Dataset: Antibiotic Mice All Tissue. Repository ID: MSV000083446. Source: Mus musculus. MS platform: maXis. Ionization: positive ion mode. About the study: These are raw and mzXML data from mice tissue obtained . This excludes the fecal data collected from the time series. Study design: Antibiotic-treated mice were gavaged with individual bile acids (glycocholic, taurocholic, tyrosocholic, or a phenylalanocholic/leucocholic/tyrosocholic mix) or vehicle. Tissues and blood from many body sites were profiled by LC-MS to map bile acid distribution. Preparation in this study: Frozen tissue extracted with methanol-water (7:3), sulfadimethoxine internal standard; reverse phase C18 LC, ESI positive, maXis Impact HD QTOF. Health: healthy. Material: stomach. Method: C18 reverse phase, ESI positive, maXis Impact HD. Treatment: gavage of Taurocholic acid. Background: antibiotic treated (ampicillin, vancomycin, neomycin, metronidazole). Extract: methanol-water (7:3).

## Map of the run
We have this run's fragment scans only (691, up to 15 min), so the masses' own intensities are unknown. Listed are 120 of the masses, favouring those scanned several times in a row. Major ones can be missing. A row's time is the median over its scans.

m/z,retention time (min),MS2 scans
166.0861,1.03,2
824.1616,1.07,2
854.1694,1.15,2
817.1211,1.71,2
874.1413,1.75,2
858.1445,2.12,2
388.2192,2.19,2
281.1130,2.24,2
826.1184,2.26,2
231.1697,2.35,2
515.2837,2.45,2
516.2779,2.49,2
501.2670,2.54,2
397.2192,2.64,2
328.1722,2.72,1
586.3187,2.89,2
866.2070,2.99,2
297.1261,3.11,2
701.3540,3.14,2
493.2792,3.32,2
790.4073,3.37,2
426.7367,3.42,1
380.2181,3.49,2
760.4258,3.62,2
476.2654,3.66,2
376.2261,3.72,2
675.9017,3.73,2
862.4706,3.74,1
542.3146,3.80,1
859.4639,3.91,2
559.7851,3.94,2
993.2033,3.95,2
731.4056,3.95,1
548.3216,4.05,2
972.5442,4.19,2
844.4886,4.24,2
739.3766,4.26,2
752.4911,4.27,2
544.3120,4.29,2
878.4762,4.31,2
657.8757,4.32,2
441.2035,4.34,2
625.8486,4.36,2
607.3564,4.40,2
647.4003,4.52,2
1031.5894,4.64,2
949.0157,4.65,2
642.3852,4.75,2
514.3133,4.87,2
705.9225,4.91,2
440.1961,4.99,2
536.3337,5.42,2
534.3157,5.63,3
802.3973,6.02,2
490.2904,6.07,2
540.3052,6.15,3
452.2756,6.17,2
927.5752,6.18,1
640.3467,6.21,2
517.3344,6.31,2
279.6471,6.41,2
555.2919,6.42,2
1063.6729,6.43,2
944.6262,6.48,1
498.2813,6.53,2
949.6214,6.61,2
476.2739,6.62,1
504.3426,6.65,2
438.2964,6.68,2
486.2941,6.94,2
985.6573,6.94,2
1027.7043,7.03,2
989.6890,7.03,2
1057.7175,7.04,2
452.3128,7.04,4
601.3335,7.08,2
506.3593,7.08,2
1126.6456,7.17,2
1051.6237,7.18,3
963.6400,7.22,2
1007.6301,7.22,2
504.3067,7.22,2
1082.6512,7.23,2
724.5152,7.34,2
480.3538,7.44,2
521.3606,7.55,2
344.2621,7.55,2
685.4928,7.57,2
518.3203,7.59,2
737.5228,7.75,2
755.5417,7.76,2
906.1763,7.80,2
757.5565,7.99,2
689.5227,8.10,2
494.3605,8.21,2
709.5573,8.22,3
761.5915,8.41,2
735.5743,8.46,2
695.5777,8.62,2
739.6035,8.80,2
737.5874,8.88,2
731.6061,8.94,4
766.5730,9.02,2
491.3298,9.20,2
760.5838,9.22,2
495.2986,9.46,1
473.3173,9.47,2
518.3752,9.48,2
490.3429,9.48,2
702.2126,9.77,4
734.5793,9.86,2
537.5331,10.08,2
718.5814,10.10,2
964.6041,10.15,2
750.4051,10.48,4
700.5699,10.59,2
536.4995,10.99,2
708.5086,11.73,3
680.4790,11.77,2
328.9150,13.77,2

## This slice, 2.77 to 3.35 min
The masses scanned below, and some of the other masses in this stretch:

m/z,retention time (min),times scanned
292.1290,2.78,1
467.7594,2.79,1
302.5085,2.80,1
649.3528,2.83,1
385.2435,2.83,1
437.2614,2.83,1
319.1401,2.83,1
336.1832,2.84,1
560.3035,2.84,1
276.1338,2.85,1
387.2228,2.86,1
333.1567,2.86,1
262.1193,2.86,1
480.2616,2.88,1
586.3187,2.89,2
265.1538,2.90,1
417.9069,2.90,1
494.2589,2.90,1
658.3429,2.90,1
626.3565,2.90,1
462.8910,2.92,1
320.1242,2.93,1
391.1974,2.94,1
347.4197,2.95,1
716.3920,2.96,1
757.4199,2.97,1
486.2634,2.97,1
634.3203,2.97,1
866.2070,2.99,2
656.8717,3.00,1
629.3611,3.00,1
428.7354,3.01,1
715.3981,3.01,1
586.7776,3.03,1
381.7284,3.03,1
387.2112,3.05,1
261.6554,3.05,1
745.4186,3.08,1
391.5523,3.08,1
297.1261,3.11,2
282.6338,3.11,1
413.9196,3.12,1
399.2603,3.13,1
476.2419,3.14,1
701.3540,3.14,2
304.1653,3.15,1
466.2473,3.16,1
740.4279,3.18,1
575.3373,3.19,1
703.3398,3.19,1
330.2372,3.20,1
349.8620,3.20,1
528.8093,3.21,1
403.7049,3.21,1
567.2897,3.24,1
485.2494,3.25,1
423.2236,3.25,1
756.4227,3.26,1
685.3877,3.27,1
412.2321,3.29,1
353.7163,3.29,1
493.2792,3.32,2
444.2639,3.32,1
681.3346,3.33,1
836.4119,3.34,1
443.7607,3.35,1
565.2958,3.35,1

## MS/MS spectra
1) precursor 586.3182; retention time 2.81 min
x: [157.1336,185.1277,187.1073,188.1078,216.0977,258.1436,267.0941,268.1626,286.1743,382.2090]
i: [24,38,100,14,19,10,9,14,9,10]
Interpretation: C25H44N7O9+; most likely C25H43N7O9 as [M+H]+. No structure assigned. Confidence 0.88.
Peak formulas, by exact mass: 157.1336 C8H17N2O+; 185.1277 C9H17N2O2+; 187.1073 C8H15N2O3+; 258.1436 C11H20N3O4+; 267.0941 C7H15N4O7+

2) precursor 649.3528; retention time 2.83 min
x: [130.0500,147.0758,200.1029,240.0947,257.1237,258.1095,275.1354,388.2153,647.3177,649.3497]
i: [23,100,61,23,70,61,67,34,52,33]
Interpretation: Low-mass fragments fit 147.0758 C5H11N2O3+, 130.0500 C5H8NO3+.

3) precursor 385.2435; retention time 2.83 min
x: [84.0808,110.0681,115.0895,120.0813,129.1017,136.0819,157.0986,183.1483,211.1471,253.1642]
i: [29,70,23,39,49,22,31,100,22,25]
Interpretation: Low-mass fragments fit 120.0813 C8H10N+, 84.0808 C5H10N+.

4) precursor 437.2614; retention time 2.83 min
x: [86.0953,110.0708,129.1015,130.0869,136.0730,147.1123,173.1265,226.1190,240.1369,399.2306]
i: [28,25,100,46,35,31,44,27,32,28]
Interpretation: Low-mass fragments fit 147.1123 C6H15N2O2+, 130.0869 C6H12NO2+, 86.0953 C5H12N+.

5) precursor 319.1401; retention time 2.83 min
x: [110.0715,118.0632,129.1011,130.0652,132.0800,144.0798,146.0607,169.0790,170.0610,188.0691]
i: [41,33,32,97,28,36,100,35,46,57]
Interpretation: Tentatively Asn-Trp, NC(=O)CC(N)C(=O)NC(Cc1c[nH]c2ccccc12)C(=O)O or a related isomer (C15H18N4O4, [M+H]+). Confidence 0.68.
Peak formulas, by exact mass: 110.0715 C5H8N3+; 129.1011 C6H13N2O+; 130.0652 C9H8N+; 132.0800 C9H10N+; 144.0798 C10H10N+; 146.0607 C9H8NO+; 170.0610 C11H8NO+

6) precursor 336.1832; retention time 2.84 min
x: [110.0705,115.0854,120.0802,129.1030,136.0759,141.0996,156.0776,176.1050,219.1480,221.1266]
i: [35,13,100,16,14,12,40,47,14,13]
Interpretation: Low-mass fragments fit 129.1030 C6H13N2O+, 120.0802 C8H10N+, 115.0854 C5H11N2O+.

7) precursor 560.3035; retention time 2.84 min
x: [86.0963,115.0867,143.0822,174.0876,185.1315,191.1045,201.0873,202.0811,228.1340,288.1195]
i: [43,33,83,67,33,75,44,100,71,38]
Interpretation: Low-mass fragments fit 115.0867 C5H11N2O+, 86.0963 C5H12N+.

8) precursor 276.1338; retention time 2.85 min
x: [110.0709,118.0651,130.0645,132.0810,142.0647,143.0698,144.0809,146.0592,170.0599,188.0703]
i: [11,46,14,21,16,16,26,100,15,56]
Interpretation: Tentatively Alanyl-tryptophan, CC(N)C(=O)NC(Cc1c[nH]c2ccccc12)C(=O)O or a related isomer (C14H17N3O3, [M+H]+). Confidence 0.68. Class: Carboxylic acids and derivatives.
Peak formulas, by exact mass: 110.0709 C5H8N3+; 118.0651 C8H8N+; 130.0645 C9H8N+; 132.0810 C9H10N+; 142.0647 C10H8N+; 143.0698 C7H11O3+; 144.0809 C10H10N+; 146.0592 C9H8NO+; 170.0599 C11H8NO+; 188.0703 C11H10NO2+ (C3H8N2O lost)

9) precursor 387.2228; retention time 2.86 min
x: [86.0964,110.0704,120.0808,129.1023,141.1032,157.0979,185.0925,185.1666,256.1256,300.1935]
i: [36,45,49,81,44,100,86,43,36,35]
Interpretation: Ion formula probably C17H31N4O6+. Confidence 0.54.
Ranked candidates for C17H30N4O6 [M+H]+: CCC(C)C(NC(=O)C(C)NC(=O)C1CCCN1C(=O)C(N)CO)C(=O)O (in silico) 0.05; CC(C)CC(NC(=O)C(CO)NC(=O)C1CCCN1C(=O)C(C)N)C(=O)O 0.04; CC(C)CC(NC(=O)C(C)NC(=O)C1CCCN1C(=O)C(N)CO)C(=O)O (in silico) 0.03; other 0.88
Peak formulas, by exact mass: 86.0964 C5H12N+; 110.0704 C5H8N3+; 120.0808 C8H10N+; 129.1023 C6H13N2O+; 141.1032 C7H13N2O+; 157.0979 C7H13N2O2+; 185.0925 C8H13N2O3+

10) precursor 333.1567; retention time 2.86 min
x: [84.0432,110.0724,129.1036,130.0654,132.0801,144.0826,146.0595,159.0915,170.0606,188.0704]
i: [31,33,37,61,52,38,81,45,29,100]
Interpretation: Low-mass fragments fit 132.0801 C9H10N+, 130.0654 C9H8N+.

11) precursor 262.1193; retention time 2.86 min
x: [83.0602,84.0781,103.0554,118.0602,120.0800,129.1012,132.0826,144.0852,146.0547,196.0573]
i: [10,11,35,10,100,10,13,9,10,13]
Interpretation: Tentatively Glycyl-tryptophan, NCC(=O)NC(Cc1c[nH]c2ccccc12)C(=O)O or a related isomer (C13H15N3O3, [M+H]+). Confidence 0.59. Class: Carboxylic acids and derivatives. A better scan would help confirm this.
Peak formulas, by exact mass: 83.0602 C4H7N2+; 118.0602 C3H8N3O2+; 120.0800 C8H10N+; 146.0547 C4H8N3O3+

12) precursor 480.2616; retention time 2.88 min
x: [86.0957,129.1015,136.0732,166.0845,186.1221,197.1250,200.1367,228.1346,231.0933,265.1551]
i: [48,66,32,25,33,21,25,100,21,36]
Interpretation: Low-mass fragments fit 86.0957 C5H12N+.

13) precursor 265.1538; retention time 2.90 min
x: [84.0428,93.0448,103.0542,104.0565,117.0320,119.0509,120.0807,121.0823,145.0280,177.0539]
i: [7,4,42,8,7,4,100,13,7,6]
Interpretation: Tentatively Phenylalanylvaline, CC(C)C(NC(=O)C(N)Cc1ccccc1)C(=O)O or a related isomer (C14H20N2O3, [M+H]+). Confidence 0.62.
Peak formulas, by exact mass: 103.0542 C8H7+; 117.0320 C8H5O+; 120.0807 C8H10N+; 145.0280 C9H5O2+; 177.0539 C10H9O3+ (C4H12N2 lost)

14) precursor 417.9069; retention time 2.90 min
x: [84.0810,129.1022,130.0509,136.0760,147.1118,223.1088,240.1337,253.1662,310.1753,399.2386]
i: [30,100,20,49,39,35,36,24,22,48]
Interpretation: Low-mass fragments fit 147.1118 C6H15N2O2+, 84.0810 C5H10N+.

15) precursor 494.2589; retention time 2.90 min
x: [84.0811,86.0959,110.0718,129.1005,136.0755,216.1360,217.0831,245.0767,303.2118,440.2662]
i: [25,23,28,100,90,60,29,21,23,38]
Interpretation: Low-mass fragments fit 86.0959 C5H12N+, 84.0811 C5H10N+.

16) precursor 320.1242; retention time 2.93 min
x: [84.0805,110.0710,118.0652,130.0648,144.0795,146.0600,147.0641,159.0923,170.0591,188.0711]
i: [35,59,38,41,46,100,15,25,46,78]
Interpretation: Tentatively aspartyltryptophan, NC(CC(=O)O)C(=O)NC(Cc1c[nH]c2ccccc12)C(=O)O or a related isomer (C15H17N3O5, [M+H]+). Confidence 0.51. Class: Carboxylic acids and derivatives.
Ranked candidates for C15H17N3O5 [M+H]+: aspartyltryptophan, NC(CC(=O)O)C(=O)NC(Cc1c[nH]c2ccccc12)C(=O)O 0.08; NC(CC(=O)NC(Cc1c[nH]c2ccccc12)C(=O)O)C(=O)O 0.04; other 0.88
Peak formulas, by exact mass: 84.0805 C5H10N+; 110.0710 C5H8N3+; 118.0652 C8H8N+; 130.0648 C9H8N+; 144.0795 C10H10N+; 146.0600 C9H8NO+; 159.0923 C10H11N2+; 170.0591 C11H8NO+; 188.0711 C11H10NO2+

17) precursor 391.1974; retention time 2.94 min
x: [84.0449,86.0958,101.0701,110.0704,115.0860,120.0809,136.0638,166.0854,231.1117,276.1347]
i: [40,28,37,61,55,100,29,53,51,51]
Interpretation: Low-mass fragments fit 120.0809 C8H10N+, 115.0860 C5H11N2O+, 101.0701 C4H9N2O+, 86.0958 C5H12N+, 84.0449 C4H6NO+.

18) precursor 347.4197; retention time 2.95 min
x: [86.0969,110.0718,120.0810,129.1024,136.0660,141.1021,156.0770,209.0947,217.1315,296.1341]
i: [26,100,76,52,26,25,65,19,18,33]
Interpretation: Low-mass fragments fit 120.0810 C8H10N+, 86.0969 C5H12N+.

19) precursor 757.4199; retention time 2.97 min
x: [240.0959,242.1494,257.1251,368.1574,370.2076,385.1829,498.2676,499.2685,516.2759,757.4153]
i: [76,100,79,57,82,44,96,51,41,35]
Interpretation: Unknown.

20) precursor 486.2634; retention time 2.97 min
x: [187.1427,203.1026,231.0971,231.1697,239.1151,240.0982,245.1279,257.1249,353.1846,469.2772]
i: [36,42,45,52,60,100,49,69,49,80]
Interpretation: Unknown.

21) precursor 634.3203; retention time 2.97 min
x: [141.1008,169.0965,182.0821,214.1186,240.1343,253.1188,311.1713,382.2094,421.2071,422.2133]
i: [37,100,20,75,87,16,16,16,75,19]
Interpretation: C29H44N7O9+; most likely C29H43N7O9 as [M+H]+. No structure assigned. Confidence 0.82.
Ranked candidates for C29H43N7O9 [M+H]+: CC(NC(=O)C(C)NC(=O)C1CCCN1C(=O)C(CC(N)=O)NC(=O)C(N)C(C)C)C(=O)NC(Cc1ccc(O)cc1)C(=O)O (in silico) 0.17; other 0.83
Peak formulas, by exact mass: 169.0965 C8H13N2O2+; 182.0821 C9H12NO3+; 214.1186 C9H16N3O3+; 240.1343 C11H18N3O3+; 421.2071 C20H29N4O6+

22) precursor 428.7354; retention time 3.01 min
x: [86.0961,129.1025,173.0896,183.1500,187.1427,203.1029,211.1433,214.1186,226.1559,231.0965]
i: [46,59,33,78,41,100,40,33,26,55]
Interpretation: Low-mass fragments fit 86.0961 C5H12N+.

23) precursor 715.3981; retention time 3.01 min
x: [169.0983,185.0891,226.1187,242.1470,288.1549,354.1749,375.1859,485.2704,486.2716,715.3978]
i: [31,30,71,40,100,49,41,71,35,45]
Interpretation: No confident match or formula.

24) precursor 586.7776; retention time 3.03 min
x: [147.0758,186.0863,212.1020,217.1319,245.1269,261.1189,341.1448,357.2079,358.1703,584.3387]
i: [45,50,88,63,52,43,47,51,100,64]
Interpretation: Low-mass fragments fit 147.0758 C5H11N2O3+.

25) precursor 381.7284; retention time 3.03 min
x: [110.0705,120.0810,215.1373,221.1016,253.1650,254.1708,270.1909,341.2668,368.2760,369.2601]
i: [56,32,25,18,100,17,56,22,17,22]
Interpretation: Low-mass fragments fit 120.0810 C8H10N+.

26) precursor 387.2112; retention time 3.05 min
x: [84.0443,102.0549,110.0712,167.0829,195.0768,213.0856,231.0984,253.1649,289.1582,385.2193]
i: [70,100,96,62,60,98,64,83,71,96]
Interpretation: Low-mass fragments fit 102.0549 C4H8NO2+, 84.0443 C4H6NO+.

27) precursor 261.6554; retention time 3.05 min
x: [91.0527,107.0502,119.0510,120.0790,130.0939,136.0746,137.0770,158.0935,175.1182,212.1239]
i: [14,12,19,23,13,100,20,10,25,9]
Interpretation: Not annotated.

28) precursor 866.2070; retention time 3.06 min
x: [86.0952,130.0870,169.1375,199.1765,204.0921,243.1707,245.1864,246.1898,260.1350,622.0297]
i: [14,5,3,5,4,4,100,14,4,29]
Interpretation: Low-mass fragments fit 130.0870 C6H12NO2+, 86.0952 C5H12N+.

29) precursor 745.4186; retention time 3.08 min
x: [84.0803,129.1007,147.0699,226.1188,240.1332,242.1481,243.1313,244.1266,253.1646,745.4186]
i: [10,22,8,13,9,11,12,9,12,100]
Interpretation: Low-mass fragments fit 84.0803 C5H10N+.

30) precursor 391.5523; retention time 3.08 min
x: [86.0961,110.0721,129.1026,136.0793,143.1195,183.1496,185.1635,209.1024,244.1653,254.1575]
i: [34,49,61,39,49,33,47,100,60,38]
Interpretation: Low-mass fragments fit 129.1026 C6H13N2O+, 86.0961 C5H12N+.

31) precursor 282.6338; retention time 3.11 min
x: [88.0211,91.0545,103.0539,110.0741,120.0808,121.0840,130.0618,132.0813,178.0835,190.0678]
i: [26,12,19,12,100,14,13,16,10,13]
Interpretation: No annotation.

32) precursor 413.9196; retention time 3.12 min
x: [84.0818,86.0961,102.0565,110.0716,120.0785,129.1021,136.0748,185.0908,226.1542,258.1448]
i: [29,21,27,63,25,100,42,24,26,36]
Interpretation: Low-mass fragments fit 86.0961 C5H12N+, 84.0818 C5H10N+.

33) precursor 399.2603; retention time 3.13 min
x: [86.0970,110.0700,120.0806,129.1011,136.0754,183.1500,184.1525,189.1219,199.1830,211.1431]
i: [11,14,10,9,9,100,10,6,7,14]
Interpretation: Ion formula probably C19H35N4O5+. The call may need more than this one scan. Confidence 0.61.
Peak formulas, by exact mass: 86.0970 C5H12N+; 110.0700 C5H8N3+; 120.0806 C8H10N+; 129.1011 C6H13N2O+; 136.0754 C8H10NO+; 183.1500 C10H19N2O+; 189.1219 C8H17N2O3+; 211.1431 C11H19N2O2+

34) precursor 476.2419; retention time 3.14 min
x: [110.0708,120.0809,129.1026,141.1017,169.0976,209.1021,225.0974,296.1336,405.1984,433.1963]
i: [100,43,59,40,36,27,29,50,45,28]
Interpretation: Low-mass fragments fit 120.0809 C8H10N+.

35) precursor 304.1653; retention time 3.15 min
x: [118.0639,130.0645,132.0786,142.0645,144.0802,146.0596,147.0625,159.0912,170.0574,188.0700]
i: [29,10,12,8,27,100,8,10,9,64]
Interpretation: Tentatively Val-trp, CC(C)C(N)C(=O)NC(Cc1c[nH]c2ccccc12)C(=O)O or a related isomer (C16H21N3O3, [M+H]+). Confidence 0.60. Class: Carboxylic acids and derivatives.
Peak formulas, by exact mass: 118.0639 C8H8N+; 130.0645 C9H8N+; 142.0645 C10H8N+; 144.0802 C10H10N+; 146.0596 C9H8NO+; 159.0912 C10H11N2+; 188.0700 C11H10NO2+

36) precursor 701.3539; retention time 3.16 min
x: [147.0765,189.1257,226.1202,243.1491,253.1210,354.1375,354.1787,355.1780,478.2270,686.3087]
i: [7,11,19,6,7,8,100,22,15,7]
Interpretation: Formula candidates: C42H48F3N2O4+, score 0.84. Top candidate: [M+H]+ of C42H47F3N2O4. If C42H48F3N2O4+: fragment formulas: 355.1780 C24H23N2O+, 189.1257 C13H17O+, 147.0765 C5H11N2O3+.

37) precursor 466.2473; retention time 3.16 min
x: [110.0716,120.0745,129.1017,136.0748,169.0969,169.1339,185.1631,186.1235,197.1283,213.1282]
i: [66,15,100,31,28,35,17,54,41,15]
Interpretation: Low-mass fragments fit 169.1339 C9H17N2O+.

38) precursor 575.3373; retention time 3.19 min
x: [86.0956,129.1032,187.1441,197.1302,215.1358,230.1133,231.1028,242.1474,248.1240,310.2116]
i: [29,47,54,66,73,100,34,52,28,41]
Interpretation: Ion formula probably C25H47N6O9+. Confidence 0.52.
Ranked candidates for C25H46N6O9 [M+H]+: CCC(C)C(N)C(=O)NC(C(=O)NC(CC(C)C)C(=O)NC(C(=O)NC(CCC(N)=O)C(=O)O)C(C)O)C(C)O 0.07; CCC(C)C(NC(=O)C(N)C(C)O)C(=O)NC(CC(C)C)C(=O)NC(CCC(N)=O)C(=O)NC(C(=O)O)C(C)O (in silico) 0.06; other 0.87
Peak formulas, by exact mass: 86.0956 C5H12N+; 129.1032 C6H13N2O+; 187.1441 C9H19N2O2+; 230.1133 C9H16N3O4+; 242.1474 C9H18N6O2+•; 248.1240 C9H18N3O5+; 310.2116 C16H28N3O3+

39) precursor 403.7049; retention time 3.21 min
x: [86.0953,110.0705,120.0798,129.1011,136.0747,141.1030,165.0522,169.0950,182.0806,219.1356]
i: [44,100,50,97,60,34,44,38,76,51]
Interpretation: Low-mass fragments fit 141.1030 C7H13N2O+, 86.0953 C5H12N+.

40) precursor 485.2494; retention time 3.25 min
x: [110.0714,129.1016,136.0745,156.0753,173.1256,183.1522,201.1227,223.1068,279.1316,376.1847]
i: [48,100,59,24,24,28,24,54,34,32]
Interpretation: No annotation.

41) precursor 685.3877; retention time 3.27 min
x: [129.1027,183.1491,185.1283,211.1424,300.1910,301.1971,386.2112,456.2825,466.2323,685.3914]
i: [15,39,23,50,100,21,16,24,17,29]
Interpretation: Low-mass fragments fit 129.1027 C6H13N2O+.

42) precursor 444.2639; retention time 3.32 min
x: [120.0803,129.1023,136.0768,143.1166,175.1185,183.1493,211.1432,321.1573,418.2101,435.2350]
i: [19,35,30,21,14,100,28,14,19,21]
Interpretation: Low-mass fragments fit 120.0803 C8H10N+.

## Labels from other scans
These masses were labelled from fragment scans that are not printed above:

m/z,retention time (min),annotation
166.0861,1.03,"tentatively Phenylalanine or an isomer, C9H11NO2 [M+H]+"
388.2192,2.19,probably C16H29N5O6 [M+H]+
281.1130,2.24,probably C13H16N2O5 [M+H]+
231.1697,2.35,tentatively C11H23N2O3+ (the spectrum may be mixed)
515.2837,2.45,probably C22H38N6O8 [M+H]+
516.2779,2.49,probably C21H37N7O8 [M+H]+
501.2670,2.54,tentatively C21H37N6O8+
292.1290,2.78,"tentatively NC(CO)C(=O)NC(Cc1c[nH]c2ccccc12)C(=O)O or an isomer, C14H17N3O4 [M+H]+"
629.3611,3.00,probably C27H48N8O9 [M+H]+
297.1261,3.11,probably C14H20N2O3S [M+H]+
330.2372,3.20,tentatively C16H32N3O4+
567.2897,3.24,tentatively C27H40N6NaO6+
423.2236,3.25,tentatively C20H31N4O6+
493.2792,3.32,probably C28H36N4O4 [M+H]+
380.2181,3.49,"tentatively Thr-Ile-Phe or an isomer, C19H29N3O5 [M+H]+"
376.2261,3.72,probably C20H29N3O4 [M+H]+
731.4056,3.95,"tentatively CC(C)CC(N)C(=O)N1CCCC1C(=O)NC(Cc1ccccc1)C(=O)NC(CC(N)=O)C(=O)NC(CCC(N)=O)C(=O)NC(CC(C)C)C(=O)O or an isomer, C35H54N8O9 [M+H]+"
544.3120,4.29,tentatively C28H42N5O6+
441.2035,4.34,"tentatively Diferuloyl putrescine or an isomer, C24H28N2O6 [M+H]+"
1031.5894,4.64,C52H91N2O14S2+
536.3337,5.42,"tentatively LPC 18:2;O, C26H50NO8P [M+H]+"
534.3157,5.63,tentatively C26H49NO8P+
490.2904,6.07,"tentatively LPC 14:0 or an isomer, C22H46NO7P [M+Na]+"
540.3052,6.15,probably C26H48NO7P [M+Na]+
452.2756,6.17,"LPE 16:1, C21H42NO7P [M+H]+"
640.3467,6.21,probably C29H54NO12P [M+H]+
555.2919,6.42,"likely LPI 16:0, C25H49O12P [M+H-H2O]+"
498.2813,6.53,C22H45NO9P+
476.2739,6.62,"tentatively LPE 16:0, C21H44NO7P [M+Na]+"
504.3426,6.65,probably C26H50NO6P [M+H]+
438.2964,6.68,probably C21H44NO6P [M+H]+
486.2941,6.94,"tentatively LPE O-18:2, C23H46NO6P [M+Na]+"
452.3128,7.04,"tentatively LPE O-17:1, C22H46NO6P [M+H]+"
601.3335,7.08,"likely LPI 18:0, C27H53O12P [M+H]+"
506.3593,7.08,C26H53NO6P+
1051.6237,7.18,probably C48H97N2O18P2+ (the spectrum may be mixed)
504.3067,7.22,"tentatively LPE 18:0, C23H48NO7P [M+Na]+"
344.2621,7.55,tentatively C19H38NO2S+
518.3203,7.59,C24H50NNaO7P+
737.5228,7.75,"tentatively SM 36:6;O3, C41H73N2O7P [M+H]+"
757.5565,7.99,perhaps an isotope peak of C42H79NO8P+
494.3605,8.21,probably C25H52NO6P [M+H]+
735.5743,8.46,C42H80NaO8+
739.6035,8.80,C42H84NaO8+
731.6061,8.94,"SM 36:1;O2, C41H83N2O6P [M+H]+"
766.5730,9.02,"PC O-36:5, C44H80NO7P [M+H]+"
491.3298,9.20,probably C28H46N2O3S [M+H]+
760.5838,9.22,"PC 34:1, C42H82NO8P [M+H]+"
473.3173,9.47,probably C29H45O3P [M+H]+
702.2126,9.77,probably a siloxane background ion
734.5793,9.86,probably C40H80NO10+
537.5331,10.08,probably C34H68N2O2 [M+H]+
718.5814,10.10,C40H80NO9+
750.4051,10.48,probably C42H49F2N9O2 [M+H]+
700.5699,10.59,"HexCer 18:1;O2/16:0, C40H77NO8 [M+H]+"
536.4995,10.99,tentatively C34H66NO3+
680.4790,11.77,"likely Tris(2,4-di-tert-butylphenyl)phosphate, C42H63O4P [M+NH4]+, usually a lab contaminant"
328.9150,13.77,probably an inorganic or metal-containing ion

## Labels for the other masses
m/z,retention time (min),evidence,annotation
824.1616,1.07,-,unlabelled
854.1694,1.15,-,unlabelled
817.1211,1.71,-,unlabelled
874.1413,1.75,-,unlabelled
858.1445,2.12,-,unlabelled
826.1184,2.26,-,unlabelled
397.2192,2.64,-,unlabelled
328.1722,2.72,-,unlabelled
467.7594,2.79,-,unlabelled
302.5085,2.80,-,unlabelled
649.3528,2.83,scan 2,unlabelled
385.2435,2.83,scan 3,unlabelled
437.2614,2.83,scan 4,unlabelled
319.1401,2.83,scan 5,"tentatively Asn-Trp or an isomer, C15H18N4O4 [M+H]+"
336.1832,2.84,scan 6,unlabelled
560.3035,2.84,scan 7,unlabelled
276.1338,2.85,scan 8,"tentatively Alanyl-tryptophan or an isomer, C14H17N3O3 [M+H]+"
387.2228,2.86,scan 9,tentatively C17H31N4O6+
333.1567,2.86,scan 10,unlabelled
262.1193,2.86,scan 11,"tentatively Glycyl-tryptophan or an isomer, C13H15N3O3 [M+H]+"
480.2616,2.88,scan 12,unlabelled
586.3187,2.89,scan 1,probably C25H43N7O9 [M+H]+
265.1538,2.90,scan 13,"tentatively Phenylalanylvaline or an isomer, C14H20N2O3 [M+H]+"
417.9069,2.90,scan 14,unlabelled
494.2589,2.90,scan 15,unlabelled
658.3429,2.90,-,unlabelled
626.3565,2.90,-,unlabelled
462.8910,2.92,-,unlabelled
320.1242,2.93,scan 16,"tentatively aspartyltryptophan or an isomer, C15H17N3O5 [M+H]+"
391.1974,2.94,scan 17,unlabelled
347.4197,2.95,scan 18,unlabelled
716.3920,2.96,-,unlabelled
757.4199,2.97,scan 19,unlabelled
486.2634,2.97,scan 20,unlabelled
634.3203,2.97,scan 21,probably C29H43N7O9 [M+H]+
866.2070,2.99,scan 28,unlabelled
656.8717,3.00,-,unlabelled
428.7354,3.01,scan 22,unlabelled
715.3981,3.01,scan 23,unlabelled
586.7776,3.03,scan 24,unlabelled
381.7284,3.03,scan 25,unlabelled
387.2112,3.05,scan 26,unlabelled
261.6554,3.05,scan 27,unlabelled
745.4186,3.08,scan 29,unlabelled
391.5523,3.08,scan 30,unlabelled
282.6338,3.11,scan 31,unlabelled
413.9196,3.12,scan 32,unlabelled
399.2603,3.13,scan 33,tentatively C19H35N4O5+
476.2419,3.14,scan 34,unlabelled
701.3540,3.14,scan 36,unlabelled
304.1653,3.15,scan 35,"tentatively Val-trp or an isomer, C16H21N3O3 [M+H]+"
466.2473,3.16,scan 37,unlabelled
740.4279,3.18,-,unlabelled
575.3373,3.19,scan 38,tentatively C25H47N6O9+
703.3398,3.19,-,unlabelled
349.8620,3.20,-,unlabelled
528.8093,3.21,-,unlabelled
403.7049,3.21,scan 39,unlabelled
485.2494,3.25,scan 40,unlabelled
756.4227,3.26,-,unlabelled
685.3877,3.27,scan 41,unlabelled
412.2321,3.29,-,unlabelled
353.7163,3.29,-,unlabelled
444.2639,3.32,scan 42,unlabelled
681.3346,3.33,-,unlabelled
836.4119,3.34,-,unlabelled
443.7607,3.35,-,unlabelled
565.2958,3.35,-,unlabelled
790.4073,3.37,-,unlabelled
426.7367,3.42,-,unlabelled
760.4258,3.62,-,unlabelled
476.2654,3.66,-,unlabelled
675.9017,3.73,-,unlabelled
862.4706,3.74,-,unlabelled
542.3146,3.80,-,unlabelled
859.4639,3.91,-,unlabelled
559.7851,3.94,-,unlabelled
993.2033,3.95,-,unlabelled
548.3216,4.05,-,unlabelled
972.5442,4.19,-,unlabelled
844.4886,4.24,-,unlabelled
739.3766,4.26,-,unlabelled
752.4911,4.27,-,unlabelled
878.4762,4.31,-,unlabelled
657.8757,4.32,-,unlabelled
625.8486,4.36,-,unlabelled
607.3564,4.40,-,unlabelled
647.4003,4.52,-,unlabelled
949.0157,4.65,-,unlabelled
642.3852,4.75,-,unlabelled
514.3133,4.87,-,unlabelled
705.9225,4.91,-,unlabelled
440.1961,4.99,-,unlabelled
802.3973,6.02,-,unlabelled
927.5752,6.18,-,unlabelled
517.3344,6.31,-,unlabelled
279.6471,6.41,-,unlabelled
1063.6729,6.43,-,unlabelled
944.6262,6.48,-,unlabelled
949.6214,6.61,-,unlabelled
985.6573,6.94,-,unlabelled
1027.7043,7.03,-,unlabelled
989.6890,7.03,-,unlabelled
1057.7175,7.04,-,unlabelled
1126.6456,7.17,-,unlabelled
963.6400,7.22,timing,probably [2M+H]+ of the molecule that gives 504.3067 (tentatively LPE 18:0)
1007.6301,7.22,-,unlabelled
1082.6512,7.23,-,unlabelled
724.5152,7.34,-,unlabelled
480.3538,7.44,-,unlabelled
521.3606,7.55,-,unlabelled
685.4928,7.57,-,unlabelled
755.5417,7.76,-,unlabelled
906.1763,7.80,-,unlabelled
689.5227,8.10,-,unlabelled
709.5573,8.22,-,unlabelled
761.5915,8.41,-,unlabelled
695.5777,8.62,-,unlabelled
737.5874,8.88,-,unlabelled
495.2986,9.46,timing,probably [M+Na]+ of the molecule that gives 473.3173 (C29H45O3P)
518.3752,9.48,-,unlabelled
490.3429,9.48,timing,probably [M+NH4]+ of the molecule that gives 473.3173 (C29H45O3P)
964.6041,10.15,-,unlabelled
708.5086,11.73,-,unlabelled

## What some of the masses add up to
- At 7.22 min, 2 masses probably come from one molecule, tentatively LPE 18:0 (C23H48NO7P): 504.3067 [M+Na]+ and 963.6400 [2M+H]+.
- At 9.47 min, 3 masses probably come from one molecule, C29H45O3P: 473.3173 [M+H]+, 495.2986 [M+Na]+ and 490.3429 [M+NH4]+.